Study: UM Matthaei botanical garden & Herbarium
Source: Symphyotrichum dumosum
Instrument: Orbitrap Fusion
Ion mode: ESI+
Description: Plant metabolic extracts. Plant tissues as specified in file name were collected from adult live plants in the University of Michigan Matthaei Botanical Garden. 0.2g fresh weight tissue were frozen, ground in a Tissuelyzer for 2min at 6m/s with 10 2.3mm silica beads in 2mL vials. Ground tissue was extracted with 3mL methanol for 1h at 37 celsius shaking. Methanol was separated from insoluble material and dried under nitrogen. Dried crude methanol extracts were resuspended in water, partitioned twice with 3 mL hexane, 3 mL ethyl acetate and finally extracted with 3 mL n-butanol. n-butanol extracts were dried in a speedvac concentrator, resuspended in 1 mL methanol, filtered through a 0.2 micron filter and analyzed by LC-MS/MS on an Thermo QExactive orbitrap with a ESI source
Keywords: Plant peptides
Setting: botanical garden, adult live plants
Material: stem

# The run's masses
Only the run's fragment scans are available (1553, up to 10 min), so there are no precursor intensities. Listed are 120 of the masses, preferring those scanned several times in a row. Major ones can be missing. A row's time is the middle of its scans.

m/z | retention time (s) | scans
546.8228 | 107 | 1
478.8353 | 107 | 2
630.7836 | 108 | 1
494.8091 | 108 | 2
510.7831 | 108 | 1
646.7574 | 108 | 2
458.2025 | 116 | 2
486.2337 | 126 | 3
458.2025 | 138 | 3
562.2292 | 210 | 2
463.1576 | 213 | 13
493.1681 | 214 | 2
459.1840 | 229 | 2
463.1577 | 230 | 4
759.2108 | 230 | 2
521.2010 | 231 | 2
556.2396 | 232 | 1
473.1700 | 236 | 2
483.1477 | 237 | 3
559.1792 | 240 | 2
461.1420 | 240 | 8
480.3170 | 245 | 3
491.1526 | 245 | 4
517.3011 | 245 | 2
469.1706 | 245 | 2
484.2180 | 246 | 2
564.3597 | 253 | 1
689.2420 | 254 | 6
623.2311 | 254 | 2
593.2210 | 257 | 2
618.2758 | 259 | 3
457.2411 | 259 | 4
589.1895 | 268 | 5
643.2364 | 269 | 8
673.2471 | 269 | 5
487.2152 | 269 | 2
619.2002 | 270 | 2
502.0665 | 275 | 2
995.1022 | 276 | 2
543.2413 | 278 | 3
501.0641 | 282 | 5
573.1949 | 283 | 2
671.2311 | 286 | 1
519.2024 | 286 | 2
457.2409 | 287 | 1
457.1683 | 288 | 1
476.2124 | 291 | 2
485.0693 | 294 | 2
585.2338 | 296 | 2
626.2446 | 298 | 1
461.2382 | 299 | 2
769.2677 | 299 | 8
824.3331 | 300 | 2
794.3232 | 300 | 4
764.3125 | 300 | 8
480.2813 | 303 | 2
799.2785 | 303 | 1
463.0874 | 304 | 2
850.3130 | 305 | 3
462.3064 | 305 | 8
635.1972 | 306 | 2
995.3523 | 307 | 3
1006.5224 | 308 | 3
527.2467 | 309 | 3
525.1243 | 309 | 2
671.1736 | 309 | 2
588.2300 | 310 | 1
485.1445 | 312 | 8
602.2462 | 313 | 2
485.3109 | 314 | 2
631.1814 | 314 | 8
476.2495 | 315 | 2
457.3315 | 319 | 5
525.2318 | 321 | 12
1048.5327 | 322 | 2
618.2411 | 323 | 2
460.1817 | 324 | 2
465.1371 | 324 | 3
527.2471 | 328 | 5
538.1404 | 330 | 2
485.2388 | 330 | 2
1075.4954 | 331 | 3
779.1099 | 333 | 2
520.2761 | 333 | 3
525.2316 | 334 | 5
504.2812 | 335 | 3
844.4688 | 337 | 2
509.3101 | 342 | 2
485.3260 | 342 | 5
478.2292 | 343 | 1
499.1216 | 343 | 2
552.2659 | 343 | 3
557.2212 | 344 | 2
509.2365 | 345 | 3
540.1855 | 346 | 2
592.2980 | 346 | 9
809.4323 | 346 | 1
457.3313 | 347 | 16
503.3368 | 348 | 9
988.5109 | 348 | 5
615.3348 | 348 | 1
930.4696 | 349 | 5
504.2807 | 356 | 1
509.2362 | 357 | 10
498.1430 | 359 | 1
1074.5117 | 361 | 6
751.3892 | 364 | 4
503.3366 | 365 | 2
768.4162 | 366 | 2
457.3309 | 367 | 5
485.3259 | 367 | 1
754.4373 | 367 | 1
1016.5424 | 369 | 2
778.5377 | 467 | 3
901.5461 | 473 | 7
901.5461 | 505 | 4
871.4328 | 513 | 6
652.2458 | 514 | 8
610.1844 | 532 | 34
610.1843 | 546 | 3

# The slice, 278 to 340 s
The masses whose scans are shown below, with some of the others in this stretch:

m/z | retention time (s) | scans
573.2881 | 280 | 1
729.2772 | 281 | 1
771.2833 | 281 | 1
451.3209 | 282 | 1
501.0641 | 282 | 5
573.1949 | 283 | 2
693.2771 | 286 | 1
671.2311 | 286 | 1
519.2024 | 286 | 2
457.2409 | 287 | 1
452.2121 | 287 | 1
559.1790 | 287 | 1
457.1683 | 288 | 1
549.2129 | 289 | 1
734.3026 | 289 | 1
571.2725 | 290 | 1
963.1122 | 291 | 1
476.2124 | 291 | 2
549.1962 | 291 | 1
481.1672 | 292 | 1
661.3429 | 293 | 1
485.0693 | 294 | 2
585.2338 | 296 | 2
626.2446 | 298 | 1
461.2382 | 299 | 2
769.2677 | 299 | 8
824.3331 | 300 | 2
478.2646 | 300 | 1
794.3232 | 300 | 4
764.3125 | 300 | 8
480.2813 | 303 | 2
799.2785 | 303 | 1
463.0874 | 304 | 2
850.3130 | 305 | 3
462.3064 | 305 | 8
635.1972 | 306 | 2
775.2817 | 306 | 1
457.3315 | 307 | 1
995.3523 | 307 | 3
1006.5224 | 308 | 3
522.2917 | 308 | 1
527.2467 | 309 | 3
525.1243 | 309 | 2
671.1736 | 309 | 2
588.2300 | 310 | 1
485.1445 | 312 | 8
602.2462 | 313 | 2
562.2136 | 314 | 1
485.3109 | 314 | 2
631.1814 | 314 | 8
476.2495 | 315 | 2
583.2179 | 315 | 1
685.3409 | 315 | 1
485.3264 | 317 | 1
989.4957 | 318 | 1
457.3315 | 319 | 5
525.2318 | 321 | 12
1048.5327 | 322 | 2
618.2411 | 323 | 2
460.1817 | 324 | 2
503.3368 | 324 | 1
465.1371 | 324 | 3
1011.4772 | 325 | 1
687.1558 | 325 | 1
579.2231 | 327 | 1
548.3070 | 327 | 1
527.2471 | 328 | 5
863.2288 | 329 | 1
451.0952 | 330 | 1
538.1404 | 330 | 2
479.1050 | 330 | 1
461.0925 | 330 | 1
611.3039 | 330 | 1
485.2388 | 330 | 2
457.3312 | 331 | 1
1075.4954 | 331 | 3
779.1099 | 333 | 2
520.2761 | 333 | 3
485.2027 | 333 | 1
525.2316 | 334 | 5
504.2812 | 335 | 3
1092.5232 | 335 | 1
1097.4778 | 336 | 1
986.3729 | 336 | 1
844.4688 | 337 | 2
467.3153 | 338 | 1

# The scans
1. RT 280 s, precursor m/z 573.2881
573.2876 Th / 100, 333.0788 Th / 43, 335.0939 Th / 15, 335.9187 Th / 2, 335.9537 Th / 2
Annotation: Likely formula C26H46O12 ([M+Na]+, ion C26H46NaO12+).
Peak formulas, by exact mass: m/z 573.2876 C26H46NaO12+ precursor; m/z 335.0939 C11H20NaO10+; m/z 333.0788 C11H18NaO10+

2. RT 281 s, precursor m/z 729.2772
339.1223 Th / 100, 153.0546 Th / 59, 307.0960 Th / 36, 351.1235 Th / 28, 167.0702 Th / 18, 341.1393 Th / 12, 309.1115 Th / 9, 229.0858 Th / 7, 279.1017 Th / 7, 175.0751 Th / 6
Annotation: The ion is C37H45O15+.
Peak formulas, by exact mass: m/z 351.1235 C21H19O5+; m/z 341.1393 C20H21O5+; m/z 339.1223 C20H19O5+; m/z 309.1115 C19H17O4+; m/z 307.0960 C19H15O4+; m/z 279.1017 C18H15O3+; m/z 229.0858 C14H13O3+; m/z 175.0751 C11H11O2+; m/z 167.0702 C9H11O3+; m/z 153.0546 C8H9O3+

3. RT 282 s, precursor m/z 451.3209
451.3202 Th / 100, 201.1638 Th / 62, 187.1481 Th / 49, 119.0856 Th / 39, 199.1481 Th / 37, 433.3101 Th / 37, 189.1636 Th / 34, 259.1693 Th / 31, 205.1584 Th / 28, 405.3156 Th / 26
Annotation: The ion is C30H43O3+. Class: Prenol lipids.
Peak formulas, by exact mass: m/z 451.3202 C30H43O3+ precursor; m/z 433.3101 C30H41O2+ (H2O lost); m/z 405.3156 C29H41O+ (CH2O2 lost); m/z 259.1693 C17H23O2+ (C13H20O lost); m/z 205.1584 C14H21O+; m/z 201.1638 C15H21+; m/z 199.1481 C15H19+; m/z 189.1636 C14H21+; m/z 187.1481 C14H19+; m/z 119.0856 C9H11+

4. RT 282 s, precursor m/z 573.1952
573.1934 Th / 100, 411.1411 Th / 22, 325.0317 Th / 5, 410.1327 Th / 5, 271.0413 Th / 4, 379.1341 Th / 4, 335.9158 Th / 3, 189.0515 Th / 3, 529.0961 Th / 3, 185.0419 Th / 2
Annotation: Likely formula C27H34O12 ([M+Na]+, ion C27H34NaO12+). Class: Lignan glycosides.
Structure candidates for C27H34O12 [M+Na]+, most likely first: COc1cc(CC2COC(=O)C2Cc2cc(OC)c(O)c(OC)c2)ccc1OC1OC(CO)C(O)C(O)C1O (in silico): 5%; COc1cc(CC2COC(=O)C2Cc2cc(OC)c(OC3OC(CO)C(O)C(O)C3O)c(OC)c2)ccc1O (in silico): 4%; Tracheloside, COc1ccc(CC2COC(=O)C2(O)Cc2ccc(OC3OC(CO)C(O)C(O)C3O)c(OC)c2)cc1OC: 3%; other: 88%
Peak formulas, by exact mass: m/z 573.1934 C27H34NaO12+ precursor; m/z 411.1411 C21H24NaO7+ (C6H10O5 lost); m/z 410.1327 C21H23NaO7+•; m/z 325.0317 C15H10NaO7+; m/z 271.0413 C9H12NaO8+; m/z 189.0515 C9H10NaO3+; m/z 185.0419 C6H10NaO5+

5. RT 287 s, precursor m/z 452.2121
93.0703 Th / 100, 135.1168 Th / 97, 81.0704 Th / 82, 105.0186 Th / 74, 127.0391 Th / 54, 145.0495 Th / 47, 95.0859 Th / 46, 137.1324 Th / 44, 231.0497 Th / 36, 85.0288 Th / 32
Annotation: Likely formula C19H30O11 ([M+NH4]+, ion C19H34NO11+).
Peak formulas, by exact mass: m/z 231.0497 C9H11O7+; m/z 145.0495 C6H9O4+; m/z 137.1324 C10H17+; m/z 135.1168 C10H15+; m/z 127.0391 C6H7O3+; m/z 105.0186 C3H5O4+; m/z 95.0859 C7H11+; m/z 93.0703 C7H9+; m/z 85.0288 C4H5O2+; m/z 81.0704 C6H9+

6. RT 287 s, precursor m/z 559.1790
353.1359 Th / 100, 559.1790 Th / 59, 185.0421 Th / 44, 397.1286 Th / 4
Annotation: Likely formula C26H32O12 ([M+Na]+, ion C26H32NaO12+).
Peak formulas, by exact mass: m/z 559.1790 C26H32NaO12+ precursor; m/z 397.1286 C22H21O7+; m/z 353.1359 C19H22NaO5+; m/z 185.0421 C6H10NaO5+

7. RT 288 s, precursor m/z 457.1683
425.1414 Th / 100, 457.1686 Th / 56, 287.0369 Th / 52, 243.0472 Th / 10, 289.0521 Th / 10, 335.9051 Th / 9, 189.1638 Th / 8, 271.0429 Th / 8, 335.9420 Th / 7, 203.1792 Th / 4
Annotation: Comes out with scan 5, and together they fit one molecule, C19H30O11, as [M+NH4]+ there and [M+Na]+ here. That would make the ion C19H30NaO11+.
Peak formulas, by exact mass: m/z 457.1686 C19H30NaO11+ precursor; m/z 425.1414 C18H26NaO10+ (CH4O lost); m/z 289.0521 C9H14NaO9+ (C10H16O2 lost); m/z 287.0369 C9H12NaO9+ (C10H18O2 lost); m/z 271.0429 C9H12NaO8+ (C10H18O3 lost); m/z 243.0472 C8H12NaO7+; m/z 203.1792 C15H23+; m/z 189.1638 C14H21+

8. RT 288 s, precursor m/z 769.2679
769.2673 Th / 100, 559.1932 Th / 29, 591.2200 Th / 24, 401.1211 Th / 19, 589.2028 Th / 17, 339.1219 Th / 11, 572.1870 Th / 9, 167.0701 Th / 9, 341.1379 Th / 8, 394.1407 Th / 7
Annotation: Likely formula C37H46O16 ([M+Na]+, ion C37H46NaO16+).
Structure candidates for C37H46O16 [M+Na]+, most likely first: COc1cc(C(O)C(CO)Oc2c(OC)cc(C3Oc4c(OC)cc(C=CCOC5OC(CO)C(O)C(O)C5O)cc4C3CO)cc2OC)ccc1O (in silico): 8%; COc1cc(C(O)C(CO)Oc2c(OC)cc(C3Oc4c(OC)cc(C=CCO)cc4C3COC3OC(CO)C(O)C(O)C3O)cc2OC)ccc1O: 4%; other: 88%
Peak formulas, by exact mass: m/z 769.2673 C37H46NaO16+ precursor; m/z 589.2028 C31H34NaO10+ (C6H12O6 lost); m/z 559.1932 C30H32NaO9+; m/z 401.1211 C19H22NaO8+; m/z 167.0701 C9H11O3+

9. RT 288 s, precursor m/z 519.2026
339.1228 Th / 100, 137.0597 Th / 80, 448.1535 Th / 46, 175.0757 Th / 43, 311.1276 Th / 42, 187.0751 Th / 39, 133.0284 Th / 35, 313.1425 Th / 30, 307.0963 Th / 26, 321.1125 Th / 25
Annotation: Tentative composition C30H31O8+.
Peak formulas, by exact mass: m/z 448.1535 C26H24O7+•; m/z 339.1228 C20H19O5+ (C10H12O3 lost); m/z 321.1125 C20H17O4+ (C10H14O4 lost); m/z 313.1425 C19H21O4+; m/z 311.1276 C19H19O4+; m/z 307.0963 C19H15O4+; m/z 187.0751 C12H11O2+; m/z 175.0757 C11H11O2+; m/z 137.0597 C8H9O2+; m/z 133.0284 C8H5O2+

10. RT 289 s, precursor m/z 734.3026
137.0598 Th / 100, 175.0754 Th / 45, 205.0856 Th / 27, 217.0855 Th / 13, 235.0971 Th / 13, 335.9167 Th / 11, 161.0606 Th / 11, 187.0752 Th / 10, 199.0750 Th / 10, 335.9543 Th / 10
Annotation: Likely formula C36H44O15 ([M+NH4]+, ion C36H48NO15+).
Peak formulas, by exact mass: m/z 235.0971 C13H15O4+; m/z 217.0855 C13H13O3+; m/z 205.0856 C12H13O3+; m/z 199.0750 C13H11O2+; m/z 187.0752 C12H11O2+; m/z 175.0754 C11H11O2+; m/z 161.0606 C10H9O2+; m/z 137.0598 C8H9O2+

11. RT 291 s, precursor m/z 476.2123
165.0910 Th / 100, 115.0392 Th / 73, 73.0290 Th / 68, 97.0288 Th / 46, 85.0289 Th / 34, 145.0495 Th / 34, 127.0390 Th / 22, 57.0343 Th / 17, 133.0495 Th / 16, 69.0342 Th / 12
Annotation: Likely formula C21H30O11 ([M+NH4]+, ion C21H34NO11+).
Structure candidates for C21H30O11 [M+NH4]+, most likely first: Gein, C=CCc1ccc(OC2OC(COC3OCC(O)C(O)C3O)C(O)C(O)C2O)c(OC)c1: 44%; other: 56%
Peak formulas, by exact mass: m/z 165.0910 C10H13O2+; m/z 145.0495 C6H9O4+; m/z 133.0495 C5H9O4+; m/z 127.0390 C6H7O3+; m/z 115.0392 C5H7O3+; m/z 97.0288 C5H5O2+; m/z 85.0289 C4H5O2+; m/z 73.0290 C3H5O2+; m/z 69.0342 C4H5O+; m/z 57.0343 C3H5O+

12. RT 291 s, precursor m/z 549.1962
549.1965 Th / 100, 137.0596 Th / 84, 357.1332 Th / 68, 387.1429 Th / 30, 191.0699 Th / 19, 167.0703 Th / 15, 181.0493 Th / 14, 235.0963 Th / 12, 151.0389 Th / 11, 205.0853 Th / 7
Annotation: The ion is C27H33O12+. Class: Lignan glycosides.
Peak formulas, by exact mass: m/z 549.1965 C27H33O12+ precursor; m/z 387.1429 C21H23O7+ (C6H10O5 lost); m/z 357.1332 C20H21O6+ (C7H12O6 lost); m/z 235.0963 C13H15O4+; m/z 205.0853 C12H13O3+; m/z 191.0699 C11H11O3+; m/z 181.0493 C9H9O4+; m/z 167.0703 C9H11O3+; m/z 151.0389 C8H7O3+; m/z 137.0596 C8H9O2+

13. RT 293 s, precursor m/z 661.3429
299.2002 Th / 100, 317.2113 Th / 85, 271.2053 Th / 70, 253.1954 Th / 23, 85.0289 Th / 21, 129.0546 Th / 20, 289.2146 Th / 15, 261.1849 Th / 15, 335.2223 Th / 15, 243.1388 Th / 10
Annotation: Likely formula C32H52O14 ([M+H]+, ion C32H53O14+). Class: Prenol lipids.
Peak formulas, by exact mass: m/z 335.2223 C20H31O4+; m/z 317.2113 C20H29O3+; m/z 299.2002 C20H27O2+; m/z 271.2053 C19H27O+; m/z 261.1849 C17H25O2+; m/z 253.1954 C19H25+; m/z 243.1388 C16H19O2+; m/z 129.0546 C6H9O3+; m/z 85.0289 C4H5O2+

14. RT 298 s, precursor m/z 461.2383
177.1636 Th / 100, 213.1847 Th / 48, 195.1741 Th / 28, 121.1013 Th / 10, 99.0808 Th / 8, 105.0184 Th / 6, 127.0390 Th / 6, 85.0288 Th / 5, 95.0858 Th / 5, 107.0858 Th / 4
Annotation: The ion is C22H37O10+.
Peak formulas, by exact mass: m/z 213.1847 C13H25O2+; m/z 195.1741 C13H23O+; m/z 177.1636 C13H21+; m/z 127.0390 C6H7O3+; m/z 121.1013 C9H13+; m/z 107.0858 C8H11+; m/z 105.0184 C3H5O4+; m/z 99.0808 C6H11O+; m/z 95.0858 C7H11+; m/z 85.0288 C4H5O2+

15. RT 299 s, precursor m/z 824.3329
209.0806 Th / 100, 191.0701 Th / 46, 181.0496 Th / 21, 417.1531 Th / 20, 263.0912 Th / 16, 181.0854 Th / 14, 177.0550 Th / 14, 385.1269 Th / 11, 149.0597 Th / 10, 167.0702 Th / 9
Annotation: Likely formula C39H50O18 ([M+NH4]+, ion C39H54NO18+).
Structure candidates for C39H50O18 [M+NH4]+, most likely first: COc1cc(C2OCC3C(c4cc(OC)c(OC(CO)C(O)c5cc(OC)c(OC6OC(CO)C(O)C(O)C6O)c(OC)c5)c(OC)c4)OCC23)cc(OC)c1O: 9%; COc1cc(C(O)C(CO)Oc2c(OC)cc(C3OCC4C(c5cc(OC)c(OC6OC(CO)C(O)C(O)C6O)c(OC)c5)OCC34)cc2OC)cc(OC)c1O: 7%; other: 84%
Peak formulas, by exact mass: m/z 417.1531 C22H25O8+; m/z 385.1269 C21H21O7+; m/z 263.0912 C14H15O5+; m/z 209.0806 C11H13O4+; m/z 191.0701 C11H11O3+; m/z 181.0854 C10H13O3+; m/z 181.0496 C9H9O4+; m/z 177.0550 C10H9O3+; m/z 167.0702 C9H11O3+; m/z 149.0597 C9H9O2+

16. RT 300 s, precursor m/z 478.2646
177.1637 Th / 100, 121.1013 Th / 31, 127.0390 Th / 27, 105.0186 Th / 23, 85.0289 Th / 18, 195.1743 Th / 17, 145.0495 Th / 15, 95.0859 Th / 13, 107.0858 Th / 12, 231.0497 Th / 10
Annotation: Likely formula C22H36O10 ([M+NH4]+, ion C22H40NO10+).
Peak formulas, by exact mass: m/z 231.0497 C9H11O7+; m/z 195.1743 C13H23O+; m/z 177.1637 C13H21+; m/z 145.0495 C6H9O4+; m/z 127.0390 C6H7O3+; m/z 121.1013 C9H13+; m/z 107.0858 C8H11+; m/z 105.0186 C3H5O4+; m/z 95.0859 C7H11+; m/z 85.0289 C4H5O2+

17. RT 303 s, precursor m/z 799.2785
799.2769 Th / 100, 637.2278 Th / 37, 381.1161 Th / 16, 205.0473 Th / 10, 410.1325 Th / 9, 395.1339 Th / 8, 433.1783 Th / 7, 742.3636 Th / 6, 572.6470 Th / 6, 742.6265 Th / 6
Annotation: Likely formula C38H48O17 ([M+Na]+, ion C38H48NaO17+).
Structure candidates for C38H48O17 [M+Na]+, most likely first: COc1cc(C2Oc3c(OC)cc(C=CCO)cc3C2CO)cc(OC)c1OC(CO)C(O)c1cc(OC)c(OC2OC(CO)C(O)C(O)C2O)c(OC)c1 (in silico): 6%; COc1cc(C2OCC3C(c4cc(OC)c(OC(CO)C(O)c5cc(OC)c(OC6OC(CO)C(O)C(O)C6O)c(OC)c5)c(OC)c4)OCC23)ccc1O (in silico): 5%; other: 89%
Peak formulas, by exact mass: m/z 799.2769 C38H48NaO17+ precursor; m/z 395.1339 C19H23O9+; m/z 381.1161 C16H22NaO9+; m/z 205.0473 C9H10NaO4+

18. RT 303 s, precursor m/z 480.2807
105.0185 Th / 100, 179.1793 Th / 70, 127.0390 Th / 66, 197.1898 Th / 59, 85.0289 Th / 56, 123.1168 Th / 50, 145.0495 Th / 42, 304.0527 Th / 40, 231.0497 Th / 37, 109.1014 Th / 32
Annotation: Likely formula C22H38O10 ([M+NH4]+, ion C22H42NO10+).
Peak formulas, by exact mass: m/z 231.0497 C9H11O7+; m/z 197.1898 C13H25O+; m/z 179.1793 C13H23+; m/z 145.0495 C6H9O4+; m/z 127.0390 C6H7O3+; m/z 123.1168 C9H15+; m/z 109.1014 C8H13+; m/z 105.0185 C3H5O4+; m/z 85.0289 C4H5O2+

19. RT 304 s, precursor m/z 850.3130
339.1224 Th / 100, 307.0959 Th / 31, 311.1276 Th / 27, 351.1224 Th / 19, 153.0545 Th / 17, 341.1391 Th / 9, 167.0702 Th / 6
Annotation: Likely formula C40H48O19 ([M+NH4]+, ion C40H52NO19+).
Peak formulas, by exact mass: m/z 351.1224 C21H19O5+; m/z 341.1391 C20H21O5+; m/z 339.1224 C20H19O5+; m/z 311.1276 C19H19O4+; m/z 307.0959 C19H15O4+; m/z 167.0702 C9H11O3+; m/z 153.0545 C8H9O3+

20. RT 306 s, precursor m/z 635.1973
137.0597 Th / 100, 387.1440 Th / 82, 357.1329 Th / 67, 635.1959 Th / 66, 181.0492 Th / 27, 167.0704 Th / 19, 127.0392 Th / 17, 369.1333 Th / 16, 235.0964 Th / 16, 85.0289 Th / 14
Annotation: The ion is C30H35O15+.
Peak formulas, by exact mass: m/z 635.1959 C30H35O15+ precursor; m/z 387.1440 C21H23O7+; m/z 369.1333 C21H21O6+; m/z 357.1329 C20H21O6+; m/z 235.0964 C13H15O4+; m/z 181.0492 C9H9O4+; m/z 167.0704 C9H11O3+; m/z 137.0597 C8H9O2+; m/z 127.0392 C6H7O3+; m/z 85.0289 C4H5O2+

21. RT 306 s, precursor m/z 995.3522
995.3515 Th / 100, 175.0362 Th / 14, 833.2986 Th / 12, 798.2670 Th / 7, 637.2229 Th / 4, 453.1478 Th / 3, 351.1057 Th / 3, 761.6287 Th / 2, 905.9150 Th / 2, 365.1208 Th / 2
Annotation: Likely formula C48H60O21 ([M+Na]+, ion C48H60NaO21+). Class: Lignan glycosides.
Structure candidates for C48H60O21 [M+Na]+, most likely first: COc1cc(C(O)C(CO)Oc2c(OC)cc(C3OCC4C(c5cc(OC)c(OC(CO)C(O)c6ccc(OC7OC(CO)C(O)C(O)C7O)c(OC)c6)c(OC)c5)OCC34)cc2OC)ccc1O (in silico): 8%; COc1cc(C(O)C(CO)Oc2c(OC)cc(C3CC4OC(c5cc(OC)c(OC(CO)C(O)c6ccc(OC7OC(CO)C(O)C(O)C7O)c(OC)c6)c(OC)c5)CC4O3)cc2OC)ccc1O (in silico): 6%; other: 86%
Peak formulas, by exact mass: m/z 995.3515 C48H60NaO21+ precursor; m/z 833.2986 C42H50NaO16+ (C6H10O5 lost); m/z 637.2229 C32H38NaO12+; m/z 365.1208 C16H22NaO8+; m/z 351.1057 C15H20NaO8+; m/z 175.0362 C8H8NaO3+

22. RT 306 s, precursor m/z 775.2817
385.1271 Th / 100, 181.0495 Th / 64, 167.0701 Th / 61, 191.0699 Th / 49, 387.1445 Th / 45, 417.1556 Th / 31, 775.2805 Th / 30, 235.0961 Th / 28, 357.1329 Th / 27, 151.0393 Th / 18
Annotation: The ion is C38H47O17+.
Peak formulas, by exact mass: m/z 775.2805 C38H47O17+ precursor; m/z 417.1556 C22H25O8+; m/z 387.1445 C21H23O7+; m/z 385.1271 C21H21O7+; m/z 357.1329 C20H21O6+; m/z 235.0961 C13H15O4+; m/z 191.0699 C11H11O3+; m/z 181.0495 C9H9O4+; m/z 167.0701 C9H11O3+; m/z 151.0393 C8H7O3+

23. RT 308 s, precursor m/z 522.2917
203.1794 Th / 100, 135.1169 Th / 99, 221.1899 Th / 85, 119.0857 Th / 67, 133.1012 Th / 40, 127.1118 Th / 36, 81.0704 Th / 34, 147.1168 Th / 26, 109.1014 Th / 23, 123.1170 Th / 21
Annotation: Likely formula C24H40O11 ([M+NH4]+, ion C24H44NO11+).
Peak formulas, by exact mass: m/z 221.1899 C15H25O+; m/z 203.1794 C15H23+; m/z 147.1168 C11H15+; m/z 135.1169 C10H15+; m/z 133.1012 C10H13+; m/z 127.1118 C8H15O+; m/z 123.1170 C9H15+; m/z 119.0857 C9H11+; m/z 109.1014 C8H13+; m/z 81.0704 C6H9+

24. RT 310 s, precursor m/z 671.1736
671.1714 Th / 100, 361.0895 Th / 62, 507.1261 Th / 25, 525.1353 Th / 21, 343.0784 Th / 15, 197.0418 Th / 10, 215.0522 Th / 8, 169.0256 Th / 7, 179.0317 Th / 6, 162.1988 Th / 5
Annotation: Likely formula C34H32O13 ([M+Na]+, ion C34H32NaO13+). Class: Organooxygen compounds.
Peak formulas, by exact mass: m/z 671.1714 C34H32NaO13+ precursor; m/z 525.1353 C25H26NaO11+ (C9H6O2 lost); m/z 507.1261 C25H24NaO10+ (C9H8O3 lost); m/z 361.0895 C16H18NaO8+; m/z 343.0784 C16H16NaO7+; m/z 215.0522 C7H12NaO6+; m/z 197.0418 C7H10NaO5+; m/z 179.0317 C7H8NaO4+; m/z 169.0256 C9H6NaO2+

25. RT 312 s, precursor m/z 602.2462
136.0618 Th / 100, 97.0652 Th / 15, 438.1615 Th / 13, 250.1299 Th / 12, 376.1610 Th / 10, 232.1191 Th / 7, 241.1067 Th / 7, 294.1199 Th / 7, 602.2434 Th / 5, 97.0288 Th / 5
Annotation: Tentative composition C27H40NO14+. This scan alone may not settle the call.

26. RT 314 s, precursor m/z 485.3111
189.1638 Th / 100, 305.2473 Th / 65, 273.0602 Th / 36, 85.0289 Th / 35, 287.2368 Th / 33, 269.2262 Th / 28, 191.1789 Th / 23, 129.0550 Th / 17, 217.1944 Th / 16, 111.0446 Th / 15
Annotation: Likely formula C26H44O8 ([M+H]+, ion C26H45O8+).
Peak formulas, by exact mass: m/z 305.2473 C20H33O2+ (C6H12O6 lost); m/z 287.2368 C20H31O+ (C6H14O7 lost); m/z 273.0602 C11H13O8+; m/z 217.1944 C16H25+; m/z 191.1789 C14H23+; m/z 189.1638 C14H21+; m/z 129.0550 C6H9O3+; m/z 111.0446 C6H7O2+; m/z 85.0289 C4H5O2+

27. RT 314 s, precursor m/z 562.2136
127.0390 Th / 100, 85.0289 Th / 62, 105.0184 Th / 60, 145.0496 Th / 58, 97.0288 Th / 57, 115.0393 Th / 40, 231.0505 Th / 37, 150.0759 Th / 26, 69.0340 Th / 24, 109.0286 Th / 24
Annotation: The ion is C24H36NO14+.
Peak formulas, by exact mass: m/z 231.0505 C9H11O7+; m/z 150.0759 C5H12NO4+; m/z 145.0496 C6H9O4+; m/z 127.0390 C6H7O3+; m/z 115.0393 C5H7O3+; m/z 109.0286 C6H5O2+; m/z 105.0184 C3H5O4+; m/z 97.0288 C5H5O2+; m/z 85.0289 C4H5O2+; m/z 69.0340 C4H5O+

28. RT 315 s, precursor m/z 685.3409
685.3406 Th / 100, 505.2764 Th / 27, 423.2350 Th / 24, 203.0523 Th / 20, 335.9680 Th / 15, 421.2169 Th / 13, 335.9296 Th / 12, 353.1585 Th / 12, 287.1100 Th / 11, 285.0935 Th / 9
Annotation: Tentative composition C32H54NaO14+.
Peak formulas, by exact mass: m/z 685.3406 C32H54NaO14+ precursor; m/z 505.2764 C26H42NaO8+ (C6H12O6 lost); m/z 423.2350 C21H36NaO7+; m/z 287.1100 C11H20NaO7+; m/z 285.0935 C11H18NaO7+; m/z 203.0523 C6H12NaO6+

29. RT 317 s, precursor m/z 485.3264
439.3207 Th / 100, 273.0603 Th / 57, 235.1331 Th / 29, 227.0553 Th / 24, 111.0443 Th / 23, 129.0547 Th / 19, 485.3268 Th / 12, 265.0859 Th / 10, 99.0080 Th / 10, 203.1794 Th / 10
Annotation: Likely formula C30H44O5 ([M+H]+, ion C30H45O5+).
Structure candidates, most likely first: CC1(C)CCC2(C(=O)O)CCC3(C)C(CCC4C5(C)C=CC(=O)C(C)(C(=O)O)C5CCC43C)C2C1 as [M+H]+: 6%; Medicagenic acid, CC1(C)CCC2(C(=O)O)CCC3(C)C(=CCC4C5(C)CC(O)C(O)C(C)(C(=O)O)C5CCC43C)C2C1 as [M+H-H2O]+: 6%; other: 88%
Peak formulas, by exact mass: m/z 485.3268 C30H45O5+ precursor; m/z 439.3207 C29H43O3+ (CH2O2 lost); m/z 265.0859 C17H13O3+; m/z 235.1331 C14H19O3+; m/z 203.1794 C15H23+; m/z 129.0547 C6H9O3+; m/z 111.0443 C6H7O2+; m/z 99.0080 C4H3O3+

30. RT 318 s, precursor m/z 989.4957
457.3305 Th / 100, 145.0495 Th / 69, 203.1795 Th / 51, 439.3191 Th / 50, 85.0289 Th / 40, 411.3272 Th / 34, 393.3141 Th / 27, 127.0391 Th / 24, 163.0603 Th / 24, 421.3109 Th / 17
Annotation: Tentatively CC1(C)CCC2(C(=O)OC3OC(CO)C(O)C(O)C3O)CCC3(C)C(=CCC4C5(C)CC(O)C(OC6OC(COC7OC(CO)C(O)C(O)C7O)C(O)C(O)C6O)C(C)(C(=O)O)C5CCC43C)C2C1 or a related isomer (C48H76O21, [M+H]+).
Structure candidates for C48H76O21 [M+H]+, most likely first: CC1(C)CCC2(C(=O)OC3OC(CO)C(O)C(O)C3O)CCC3(C)C(=CCC4C5(C)CC(O)C(OC6OC(COC7OC(CO)C(O)C(O)C7O)C(O)C(O)C6O)C(C)(C(=O)O)C5CCC43C)C2C1: 4%; CC1(C)CCC2(C(=O)OC3OC(CO)C(O)C(O)C3O)CCC3(C)C(=CCC4C5(C)CC(O)C(OC6OC(CO)C(OC7OC(CO)C(O)C(O)C7O)C(O)C6O)C(C)(C(=O)O)C5CCC43C)C2C1: 4%; CC1(C)CCC2(C(=O)OC3OC(COC4OC(CO)C(O)C(O)C4O)C(O)C(O)C3O)CCC3(C)C(=CCC4C5(C)CC(O)C(OC6OC(CO)C(O)C(O)C6O)C(C)(C(=O)O)C5CCC43C)C2C1: 4%; other: 88%
Peak formulas, by exact mass: m/z 457.3305 C29H45O4+; m/z 439.3191 C29H43O3+; m/z 421.3109 C29H41O2+; m/z 411.3272 C28H43O2+; m/z 393.3141 C28H41O+; m/z 203.1795 C15H23+; m/z 163.0603 C6H11O5+; m/z 145.0495 C6H9O4+; m/z 127.0391 C6H7O3+; m/z 85.0289 C4H5O2+

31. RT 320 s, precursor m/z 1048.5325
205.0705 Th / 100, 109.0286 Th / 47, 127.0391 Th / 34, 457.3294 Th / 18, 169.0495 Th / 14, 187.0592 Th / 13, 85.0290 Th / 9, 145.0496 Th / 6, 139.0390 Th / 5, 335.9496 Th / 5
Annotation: Likely formula C50H78O22 ([M+NH4]+, ion C50H82NO22+).
Peak formulas, by exact mass: m/z 457.3294 C29H45O4+; m/z 205.0705 C8H13O6+; m/z 169.0495 C8H9O4+; m/z 145.0496 C6H9O4+; m/z 139.0390 C7H7O3+; m/z 127.0391 C6H7O3+; m/z 109.0286 C6H5O2+; m/z 85.0290 C4H5O2+

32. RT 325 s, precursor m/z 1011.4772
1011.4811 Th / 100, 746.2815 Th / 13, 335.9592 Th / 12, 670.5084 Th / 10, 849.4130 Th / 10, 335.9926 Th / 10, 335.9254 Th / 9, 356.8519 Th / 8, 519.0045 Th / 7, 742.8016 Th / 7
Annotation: Likely formula C48H76O21 ([M+Na]+, ion C48H76NaO21+).
Structure candidates for C48H76O21 [M+Na]+, most likely first: Esculentoside H, COC(=O)C1(C)CCC2(C(=O)OC3OC(CO)C(O)C(O)C3O)CCC3(C)C(=CCC4C5(C)CC(O)C(OC6OCC(OC7OC(CO)C(O)C(O)C7O)C(O)C6O)C(C)(CO)C5CCC43C)C2C1: 18%; CC1(C)CCC2(C(=O)OC3OC(CO)C(O)C(O)C3O)CCC3(C)C(=CCC4C5(C)CC(O)C(OC6OC(C(=O)O)C(OC7OC(CO)C(O)C(O)C7O)C(O)C6O)C(C)(CO)C5CCC43C)C2C1: 12%; CC1(C)CCC2(C(=O)OC3OC(CO)C(O)C(O)C3O)CCC3(C)C(=CCC4C5(C)CC(O)C(OC6OC(COC7OC(CO)C(O)C(O)C7O)C(O)C(O)C6O)C(C)(C(=O)O)C5CCC43C)C2C1: 6%; CC1(C)CCC2(C(=O)OC3OC(CO)C(O)C(O)C3O)CCC3(C)C(=CCC4C5(C)CC(O)C(OC6OC(CO)C(O)C(OC7OC(C(=O)O)C(O)C(O)C7O)C6O)C(C)(CO)C5CCC43C)C2C1: 6%; CC1(C)CCC2(C(=O)OC3OC(CO)C(O)C(O)C3O)CCC3(C)C(=CCC4C5(C)CC(O)C(OC6OC(CO)C(OC7OC(CO)C(O)C(O)C7O)C(O)C6O)C(C)(C(=O)O)C5CCC43C)C2C1: 5%; other: 53%
Peak formulas, by exact mass: m/z 1011.4811 C48H76NaO21+ precursor; m/z 335.9926 C8H9NaO13+•

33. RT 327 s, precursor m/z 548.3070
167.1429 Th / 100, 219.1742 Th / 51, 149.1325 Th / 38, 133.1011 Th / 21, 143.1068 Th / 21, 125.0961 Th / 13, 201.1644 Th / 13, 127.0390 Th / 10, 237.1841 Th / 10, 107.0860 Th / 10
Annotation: Likely formula C26H42O11 ([M+NH4]+, ion C26H46NO11+).
Peak formulas, by exact mass: m/z 237.1841 C15H25O2+; m/z 219.1742 C15H23O+; m/z 201.1644 C15H21+; m/z 167.1429 C11H19O+; m/z 149.1325 C11H17+; m/z 143.1068 C8H15O2+; m/z 133.1011 C10H13+; m/z 127.0390 C6H7O3+; m/z 125.0961 C8H13O+; m/z 107.0860 C8H11+

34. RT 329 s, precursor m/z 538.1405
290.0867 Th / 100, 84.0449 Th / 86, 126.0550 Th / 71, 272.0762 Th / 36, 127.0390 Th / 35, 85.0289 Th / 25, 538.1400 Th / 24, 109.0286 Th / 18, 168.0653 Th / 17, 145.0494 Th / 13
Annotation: Tentative composition C20H28NO16+.
Peak formulas, by exact mass: m/z 538.1400 C20H28NO16+ precursor; m/z 290.0867 C11H16NO8+; m/z 272.0762 C11H14NO7+; m/z 168.0653 C8H10NO3+; m/z 145.0494 C6H9O4+; m/z 127.0390 C6H7O3+; m/z 126.0550 C6H8NO2+; m/z 109.0286 C6H5O2+; m/z 85.0289 C4H5O2+; m/z 84.0449 C4H6NO+

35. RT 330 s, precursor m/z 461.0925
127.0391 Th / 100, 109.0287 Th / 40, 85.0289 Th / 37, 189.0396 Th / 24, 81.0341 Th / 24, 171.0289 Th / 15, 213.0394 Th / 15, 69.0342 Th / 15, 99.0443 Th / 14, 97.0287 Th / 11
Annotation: Tentative composition C18H21O14+.
Peak formulas, by exact mass: m/z 213.0394 C9H9O6+; m/z 189.0396 C7H9O6+; m/z 171.0289 C7H7O5+; m/z 127.0391 C6H7O3+; m/z 109.0287 C6H5O2+; m/z 99.0443 C5H7O2+; m/z 97.0287 C5H5O2+; m/z 85.0289 C4H5O2+; m/z 81.0341 C5H5O+; m/z 69.0342 C4H5O+

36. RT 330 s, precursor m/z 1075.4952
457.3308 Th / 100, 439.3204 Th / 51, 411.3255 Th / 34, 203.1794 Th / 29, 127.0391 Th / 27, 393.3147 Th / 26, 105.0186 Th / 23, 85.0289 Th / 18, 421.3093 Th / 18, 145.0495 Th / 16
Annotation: Likely formula C51H78O24 ([M+H]+, ion C51H79O24+).
Peak formulas, by exact mass: m/z 457.3308 C29H45O4+; m/z 439.3204 C29H43O3+; m/z 421.3093 C29H41O2+; m/z 411.3255 C28H43O2+; m/z 393.3147 C28H41O+; m/z 203.1794 C15H23+; m/z 145.0495 C6H9O4+; m/z 127.0391 C6H7O3+; m/z 105.0186 C3H5O4+; m/z 85.0289 C4H5O2+

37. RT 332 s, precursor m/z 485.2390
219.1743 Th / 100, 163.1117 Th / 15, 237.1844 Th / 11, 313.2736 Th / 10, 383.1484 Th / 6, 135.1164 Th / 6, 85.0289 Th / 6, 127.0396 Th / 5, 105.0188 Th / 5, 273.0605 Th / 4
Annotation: Ranked ion formulas (unconfirmed): C24H37O10+, score 0.76. If right, neutral C24H36O10, [M+H]+. Under C24H37O10+: peaks explained: 383.1484 C22H23O6+, 273.0605 C11H13O8+, 237.1844 C15H25O2+, 219.1743 C15H23O+, 163.1117 C11H15O+, 135.1164 C10H15+, 127.0396 C6H7O3+, 105.0188 C3H5O4+, 85.0289 C4H5O2+. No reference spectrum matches.

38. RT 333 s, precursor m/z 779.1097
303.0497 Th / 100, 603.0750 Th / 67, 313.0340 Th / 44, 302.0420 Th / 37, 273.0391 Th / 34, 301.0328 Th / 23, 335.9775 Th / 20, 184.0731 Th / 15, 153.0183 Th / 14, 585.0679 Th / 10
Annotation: Likely formula C36H26O20 ([M+H]+, ion C36H27O20+).
Peak formulas, by exact mass: m/z 603.0750 C30H19O14+ (C6H8O6 lost); m/z 585.0679 C30H17O13+ (C6H10O7 lost); m/z 313.0340 C16H9O7+; m/z 303.0497 C15H11O7+; m/z 302.0420 C15H10O7+•; m/z 273.0391 C14H9O6+; m/z 153.0183 C7H5O4+

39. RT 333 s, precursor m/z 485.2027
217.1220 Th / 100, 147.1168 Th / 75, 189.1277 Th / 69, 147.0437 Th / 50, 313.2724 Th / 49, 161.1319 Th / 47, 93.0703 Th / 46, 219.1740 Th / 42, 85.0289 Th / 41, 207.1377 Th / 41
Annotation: Tentative composition C23H33O11+.
Peak formulas, by exact mass: m/z 219.1740 C15H23O+; m/z 217.1220 C14H17O2+; m/z 207.1377 C13H19O2+; m/z 189.1277 C13H17O+; m/z 161.1319 C12H17+; m/z 147.1168 C11H15+; m/z 147.0437 C9H7O2+; m/z 93.0703 C7H9+; m/z 85.0289 C4H5O2+

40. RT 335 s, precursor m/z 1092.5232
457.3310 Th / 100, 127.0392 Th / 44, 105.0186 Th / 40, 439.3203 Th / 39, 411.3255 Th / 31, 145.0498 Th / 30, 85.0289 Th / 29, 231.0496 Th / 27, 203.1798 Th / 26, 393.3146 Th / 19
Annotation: Appears at about the same time as scan 36, and together they fit one molecule, C51H78O24, as [M+H]+ there and [M+NH4]+ here. That would make the ion C51H82NO24+.
Peak formulas, by exact mass: m/z 457.3310 C29H45O4+; m/z 439.3203 C29H43O3+; m/z 411.3255 C28H43O2+; m/z 393.3146 C28H41O+; m/z 231.0496 C9H11O7+; m/z 203.1798 C15H23+; m/z 145.0498 C6H9O4+; m/z 127.0392 C6H7O3+; m/z 105.0186 C3H5O4+; m/z 85.0289 C4H5O2+

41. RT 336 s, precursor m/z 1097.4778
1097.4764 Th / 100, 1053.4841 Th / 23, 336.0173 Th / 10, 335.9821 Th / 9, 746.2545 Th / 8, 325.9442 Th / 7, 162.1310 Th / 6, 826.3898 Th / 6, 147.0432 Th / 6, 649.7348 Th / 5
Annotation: Comes out with scan 36, and the two masses fit one molecule, C51H78O24, as [M+H]+ there and [M+Na]+ here. So this ion is probably C51H78NaO24+.

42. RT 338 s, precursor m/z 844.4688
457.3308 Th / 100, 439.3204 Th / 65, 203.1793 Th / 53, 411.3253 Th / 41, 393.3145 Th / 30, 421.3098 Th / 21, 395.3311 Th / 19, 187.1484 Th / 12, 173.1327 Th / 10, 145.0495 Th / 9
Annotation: [M+NH4]+ of C42H66O16; probably 3-Glu-28-Glu Medicagenic acid (NMR), CC1(C)CCC2(C(=O)OC3OC(CO)C(O)C(O)C3O)CCC3(C)C(=CCC4C5(C)CC(O)C(OC6OC(CO)C(O)C(O)C6O)C(C)(C(=O)O)C5CCC43C)C2C1 or a near isomer.
Peak formulas, by exact mass: m/z 457.3308 C29H45O4+; m/z 439.3204 C29H43O3+; m/z 421.3098 C29H41O2+; m/z 411.3253 C28H43O2+; m/z 395.3311 C28H43O+; m/z 393.3145 C28H41O+; m/z 203.1793 C15H23+; m/z 187.1484 C14H19+; m/z 173.1327 C13H17+; m/z 145.0495 C6H9O4+

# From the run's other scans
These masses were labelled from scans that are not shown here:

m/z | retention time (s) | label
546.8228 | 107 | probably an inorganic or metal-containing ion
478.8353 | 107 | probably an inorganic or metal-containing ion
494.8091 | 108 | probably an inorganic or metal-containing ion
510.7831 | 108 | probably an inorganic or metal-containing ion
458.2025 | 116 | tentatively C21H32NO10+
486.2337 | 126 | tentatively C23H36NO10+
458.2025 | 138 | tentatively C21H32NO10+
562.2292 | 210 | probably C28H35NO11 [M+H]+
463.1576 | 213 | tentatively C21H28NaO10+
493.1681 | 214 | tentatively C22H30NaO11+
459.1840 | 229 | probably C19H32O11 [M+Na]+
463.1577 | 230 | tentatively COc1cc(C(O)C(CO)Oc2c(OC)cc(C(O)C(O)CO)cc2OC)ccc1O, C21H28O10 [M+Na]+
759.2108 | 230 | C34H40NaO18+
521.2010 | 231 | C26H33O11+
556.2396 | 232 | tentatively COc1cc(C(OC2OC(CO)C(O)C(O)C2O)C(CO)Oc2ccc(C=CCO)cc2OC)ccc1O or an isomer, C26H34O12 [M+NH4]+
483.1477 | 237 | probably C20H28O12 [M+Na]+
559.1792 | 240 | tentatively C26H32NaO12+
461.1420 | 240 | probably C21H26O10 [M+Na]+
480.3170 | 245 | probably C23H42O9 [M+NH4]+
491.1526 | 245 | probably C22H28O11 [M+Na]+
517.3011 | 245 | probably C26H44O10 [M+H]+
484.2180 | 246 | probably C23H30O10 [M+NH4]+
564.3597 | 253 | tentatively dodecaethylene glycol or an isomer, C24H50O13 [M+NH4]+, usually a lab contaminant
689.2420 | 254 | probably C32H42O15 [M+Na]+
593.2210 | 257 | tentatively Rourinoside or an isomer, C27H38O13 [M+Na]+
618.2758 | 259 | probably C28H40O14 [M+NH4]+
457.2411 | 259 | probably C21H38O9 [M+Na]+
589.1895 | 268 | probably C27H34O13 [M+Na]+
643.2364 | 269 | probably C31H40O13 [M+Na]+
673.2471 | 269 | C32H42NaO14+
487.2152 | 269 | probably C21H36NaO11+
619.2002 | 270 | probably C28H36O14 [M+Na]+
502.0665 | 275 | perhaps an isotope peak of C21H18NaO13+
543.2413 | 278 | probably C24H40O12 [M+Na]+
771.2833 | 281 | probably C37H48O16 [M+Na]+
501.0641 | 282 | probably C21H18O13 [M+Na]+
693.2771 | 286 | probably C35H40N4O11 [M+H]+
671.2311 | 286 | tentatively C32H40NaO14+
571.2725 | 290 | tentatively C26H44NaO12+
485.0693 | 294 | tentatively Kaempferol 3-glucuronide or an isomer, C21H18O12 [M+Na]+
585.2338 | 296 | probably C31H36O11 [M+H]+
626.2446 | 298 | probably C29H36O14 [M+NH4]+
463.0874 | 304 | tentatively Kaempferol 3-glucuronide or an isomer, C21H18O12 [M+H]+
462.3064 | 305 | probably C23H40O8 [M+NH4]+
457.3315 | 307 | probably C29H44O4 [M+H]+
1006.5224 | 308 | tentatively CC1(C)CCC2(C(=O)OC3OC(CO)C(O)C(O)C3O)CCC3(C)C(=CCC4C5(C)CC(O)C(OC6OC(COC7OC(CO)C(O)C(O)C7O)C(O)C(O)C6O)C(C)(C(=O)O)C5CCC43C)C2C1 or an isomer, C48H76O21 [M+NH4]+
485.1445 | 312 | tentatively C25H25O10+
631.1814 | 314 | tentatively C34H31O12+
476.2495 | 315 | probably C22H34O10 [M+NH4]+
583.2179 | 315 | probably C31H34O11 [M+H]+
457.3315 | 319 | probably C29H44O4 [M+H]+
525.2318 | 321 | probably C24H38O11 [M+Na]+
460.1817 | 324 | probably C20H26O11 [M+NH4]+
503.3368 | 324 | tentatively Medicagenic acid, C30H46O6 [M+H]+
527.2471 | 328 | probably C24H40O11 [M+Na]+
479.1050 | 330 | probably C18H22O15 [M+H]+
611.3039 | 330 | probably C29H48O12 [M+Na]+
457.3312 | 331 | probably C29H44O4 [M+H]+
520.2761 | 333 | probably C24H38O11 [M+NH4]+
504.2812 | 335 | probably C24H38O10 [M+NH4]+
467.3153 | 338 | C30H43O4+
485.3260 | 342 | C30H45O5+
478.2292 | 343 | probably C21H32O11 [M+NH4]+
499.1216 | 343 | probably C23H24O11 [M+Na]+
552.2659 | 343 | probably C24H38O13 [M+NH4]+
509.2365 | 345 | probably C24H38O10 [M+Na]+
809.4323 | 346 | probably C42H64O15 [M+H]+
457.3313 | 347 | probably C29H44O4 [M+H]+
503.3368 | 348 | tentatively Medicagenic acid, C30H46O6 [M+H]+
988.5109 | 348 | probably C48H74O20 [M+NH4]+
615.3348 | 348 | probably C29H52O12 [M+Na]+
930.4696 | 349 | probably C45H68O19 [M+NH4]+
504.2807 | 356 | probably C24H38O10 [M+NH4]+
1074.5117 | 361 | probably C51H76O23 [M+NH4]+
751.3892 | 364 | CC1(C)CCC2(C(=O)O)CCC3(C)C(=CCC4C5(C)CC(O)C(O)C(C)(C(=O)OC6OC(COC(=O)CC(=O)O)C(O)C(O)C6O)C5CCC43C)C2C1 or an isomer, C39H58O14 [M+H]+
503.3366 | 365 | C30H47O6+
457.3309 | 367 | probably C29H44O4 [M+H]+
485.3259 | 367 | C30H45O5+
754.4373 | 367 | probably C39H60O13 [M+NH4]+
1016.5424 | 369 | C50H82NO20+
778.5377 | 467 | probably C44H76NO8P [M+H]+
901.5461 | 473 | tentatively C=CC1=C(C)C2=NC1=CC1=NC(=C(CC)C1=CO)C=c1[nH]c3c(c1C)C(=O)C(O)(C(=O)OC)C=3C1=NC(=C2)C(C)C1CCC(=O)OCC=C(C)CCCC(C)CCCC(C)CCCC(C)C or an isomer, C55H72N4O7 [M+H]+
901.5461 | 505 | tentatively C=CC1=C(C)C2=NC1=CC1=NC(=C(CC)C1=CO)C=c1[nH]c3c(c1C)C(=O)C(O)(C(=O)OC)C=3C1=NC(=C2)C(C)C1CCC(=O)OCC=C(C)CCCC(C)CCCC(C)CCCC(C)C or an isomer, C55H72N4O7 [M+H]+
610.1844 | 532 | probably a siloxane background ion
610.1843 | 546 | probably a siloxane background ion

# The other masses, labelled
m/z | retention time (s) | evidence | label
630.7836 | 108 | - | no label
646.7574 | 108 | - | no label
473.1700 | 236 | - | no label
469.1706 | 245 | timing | probably [M+H]+ of the molecule that gives 491.1526 (C22H28O11)
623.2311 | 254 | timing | probably [M+Na]+ of the molecule that gives 618.2758 (C28H40O14)
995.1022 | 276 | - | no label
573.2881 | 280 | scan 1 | probably C26H46O12 [M+Na]+
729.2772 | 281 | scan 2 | C37H45O15+
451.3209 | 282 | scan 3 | C30H43O3+
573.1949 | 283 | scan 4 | probably C27H34O12 [M+Na]+
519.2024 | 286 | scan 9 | tentatively C30H31O8+
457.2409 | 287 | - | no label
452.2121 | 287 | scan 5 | probably C19H30O11 [M+NH4]+
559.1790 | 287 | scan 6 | probably C26H32O12 [M+Na]+
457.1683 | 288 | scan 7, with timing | probably [M+Na]+ of the molecule that gives 452.2121 (C19H30O11)
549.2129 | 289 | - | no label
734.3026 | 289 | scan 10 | probably C36H44O15 [M+NH4]+
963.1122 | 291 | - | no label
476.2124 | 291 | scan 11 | probably C21H30O11 [M+NH4]+
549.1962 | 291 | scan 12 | C27H33O12+
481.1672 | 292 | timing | probably [M+Na]+ of the molecule that gives 476.2124 (C21H30O11)
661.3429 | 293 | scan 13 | probably C32H52O14 [M+H]+
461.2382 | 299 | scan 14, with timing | probably [M+H]+ of the molecule that gives 478.2646 (C22H36O10)
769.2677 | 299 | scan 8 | probably C37H46O16 [M+Na]+
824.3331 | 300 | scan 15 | probably C39H50O18 [M+NH4]+
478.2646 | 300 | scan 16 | probably C22H36O10 [M+NH4]+
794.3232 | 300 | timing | probably [M+NH4]+ of the molecule that gives 799.2785 (C38H48O17)
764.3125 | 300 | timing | probably [M+NH4]+ of the molecule that gives 769.2677 (C37H46O16)
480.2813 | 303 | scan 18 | probably C22H38O10 [M+NH4]+
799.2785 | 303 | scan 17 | probably C38H48O17 [M+Na]+
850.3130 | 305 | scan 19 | probably C40H48O19 [M+NH4]+
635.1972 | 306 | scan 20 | C30H35O15+
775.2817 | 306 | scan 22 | C38H47O17+
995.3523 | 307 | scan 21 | probably C48H60O21 [M+Na]+
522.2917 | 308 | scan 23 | probably C24H40O11 [M+NH4]+
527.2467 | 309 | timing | probably [M+Na]+ of the molecule that gives 522.2917 (C24H40O11)
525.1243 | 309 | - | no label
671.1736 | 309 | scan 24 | probably C34H32O13 [M+Na]+
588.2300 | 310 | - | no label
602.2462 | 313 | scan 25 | tentatively C27H40NO14+
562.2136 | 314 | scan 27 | C24H36NO14+
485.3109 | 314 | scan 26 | probably C26H44O8 [M+H]+
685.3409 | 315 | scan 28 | tentatively C32H54NaO14+
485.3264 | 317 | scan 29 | probably C30H44O5 [M+H]+
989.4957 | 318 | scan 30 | tentatively CC1(C)CCC2(C(=O)OC3OC(CO)C(O)C(O)C3O)CCC3(C)C(=CCC4C5(C)CC(O)C(OC6OC(COC7OC(CO)C(O)C(O)C7O)C(O)C(O)C6O)C(C)(C(=O)O)C5CCC43C)C2C1 or an isomer, C48H76O21 [M+H]+
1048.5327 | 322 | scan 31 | probably C50H78O22 [M+NH4]+
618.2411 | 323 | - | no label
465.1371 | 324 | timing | probably [M+Na]+ of the molecule that gives 460.1817 (C20H26O11)
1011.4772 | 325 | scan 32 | probably C48H76O21 [M+Na]+
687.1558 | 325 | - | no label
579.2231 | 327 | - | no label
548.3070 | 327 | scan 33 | probably C26H42O11 [M+NH4]+
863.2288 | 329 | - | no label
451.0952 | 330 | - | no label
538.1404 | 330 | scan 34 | tentatively C20H28NO16+
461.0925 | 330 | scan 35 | tentatively C18H21O14+
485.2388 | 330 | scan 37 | no label
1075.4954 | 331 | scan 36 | probably C51H78O24 [M+H]+
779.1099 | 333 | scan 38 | probably C36H26O20 [M+H]+
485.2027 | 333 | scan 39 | tentatively C23H33O11+
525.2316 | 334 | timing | probably [M+Na]+ of the molecule that gives 520.2761 (C24H38O11)
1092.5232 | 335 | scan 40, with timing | probably [M+NH4]+ of the molecule that gives 1075.4954 (C51H78O24)
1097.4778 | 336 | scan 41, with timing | probably [M+Na]+ of the molecule that gives 1075.4954 (C51H78O24)
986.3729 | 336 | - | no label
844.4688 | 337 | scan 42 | likely 3-Glu-28-Glu Medicagenic acid (NMR) or an isomer, C42H66O16 [M+NH4]+
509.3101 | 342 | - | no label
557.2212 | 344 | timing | probably [M+Na]+ of the molecule that gives 552.2659 (C24H38O13)
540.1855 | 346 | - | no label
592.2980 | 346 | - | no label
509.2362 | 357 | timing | probably [M+Na]+ of the molecule that gives 504.2807 (C24H38O10)
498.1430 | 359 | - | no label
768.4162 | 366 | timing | probably [M+NH4]+ of the molecule that gives 751.3892 (C39H58O14)
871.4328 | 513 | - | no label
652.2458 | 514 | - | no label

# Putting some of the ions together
- At 245 s, 2 masses probably come from one molecule, C22H28O11: 491.1526 [M+Na]+ and 469.1706 [M+H]+.
- At 259 s, 2 masses probably come from one molecule, C28H40O14: 618.2758 [M+NH4]+ and 623.2311 [M+Na]+.
- At 287 s, 2 masses probably come from one molecule, C19H30O11: 452.2121 [M+NH4]+ and 457.1683 [M+Na]+.
- At 291 s, 2 masses probably come from one molecule, C21H30O11: 476.2124 [M+NH4]+ and 481.1672 [M+Na]+.
- At 299 s, 2 masses probably come from one molecule, C37H46O16: 769.2677 [M+Na]+ and 764.3125 [M+NH4]+.
- At 300 s, 2 masses probably come from one molecule, C22H36O10: 478.2646 [M+NH4]+ and 461.2382 [M+H]+.
- At 303 s, 2 masses probably come from one molecule, C38H48O17: 799.2785 [M+Na]+ and 794.3232 [M+NH4]+.
- At 308 s, 2 masses probably come from one molecule, C24H40O11: 522.2917 [M+NH4]+ and 527.2467 [M+Na]+.
- At 324 s, 2 masses probably come from one molecule, C20H26O11: 460.1817 [M+NH4]+ and 465.1371 [M+Na]+.
- At 331 s, 3 masses probably come from one molecule, C51H78O24: 1075.4954 [M+H]+, 1097.4778 [M+Na]+ and 1092.5232 [M+NH4]+.
- At 333 s, 2 masses probably come from one molecule, C24H38O11: 520.2761 [M+NH4]+ and 525.2316 [M+Na]+.
- At 343 s, 2 masses probably come from one molecule, C24H38O13: 552.2659 [M+NH4]+ and 557.2212 [M+Na]+.
- At 356 s, 2 masses probably come from one molecule, C24H38O10: 504.2807 [M+NH4]+ and 509.2362 [M+Na]+.
- At 364 s, 2 masses probably come from one molecule, CC1(C)CCC2(C(=O)O)CCC3(C)C(=CCC4C5(C)CC(O)C(O)C(C)(C(=O)OC6OC(COC(=O)CC(=O)O)C(O)C(O)C6O)C5CCC43C)C2C1 or an isomer (C39H58O14): 751.3892 [M+H]+ and 768.4162 [M+NH4]+.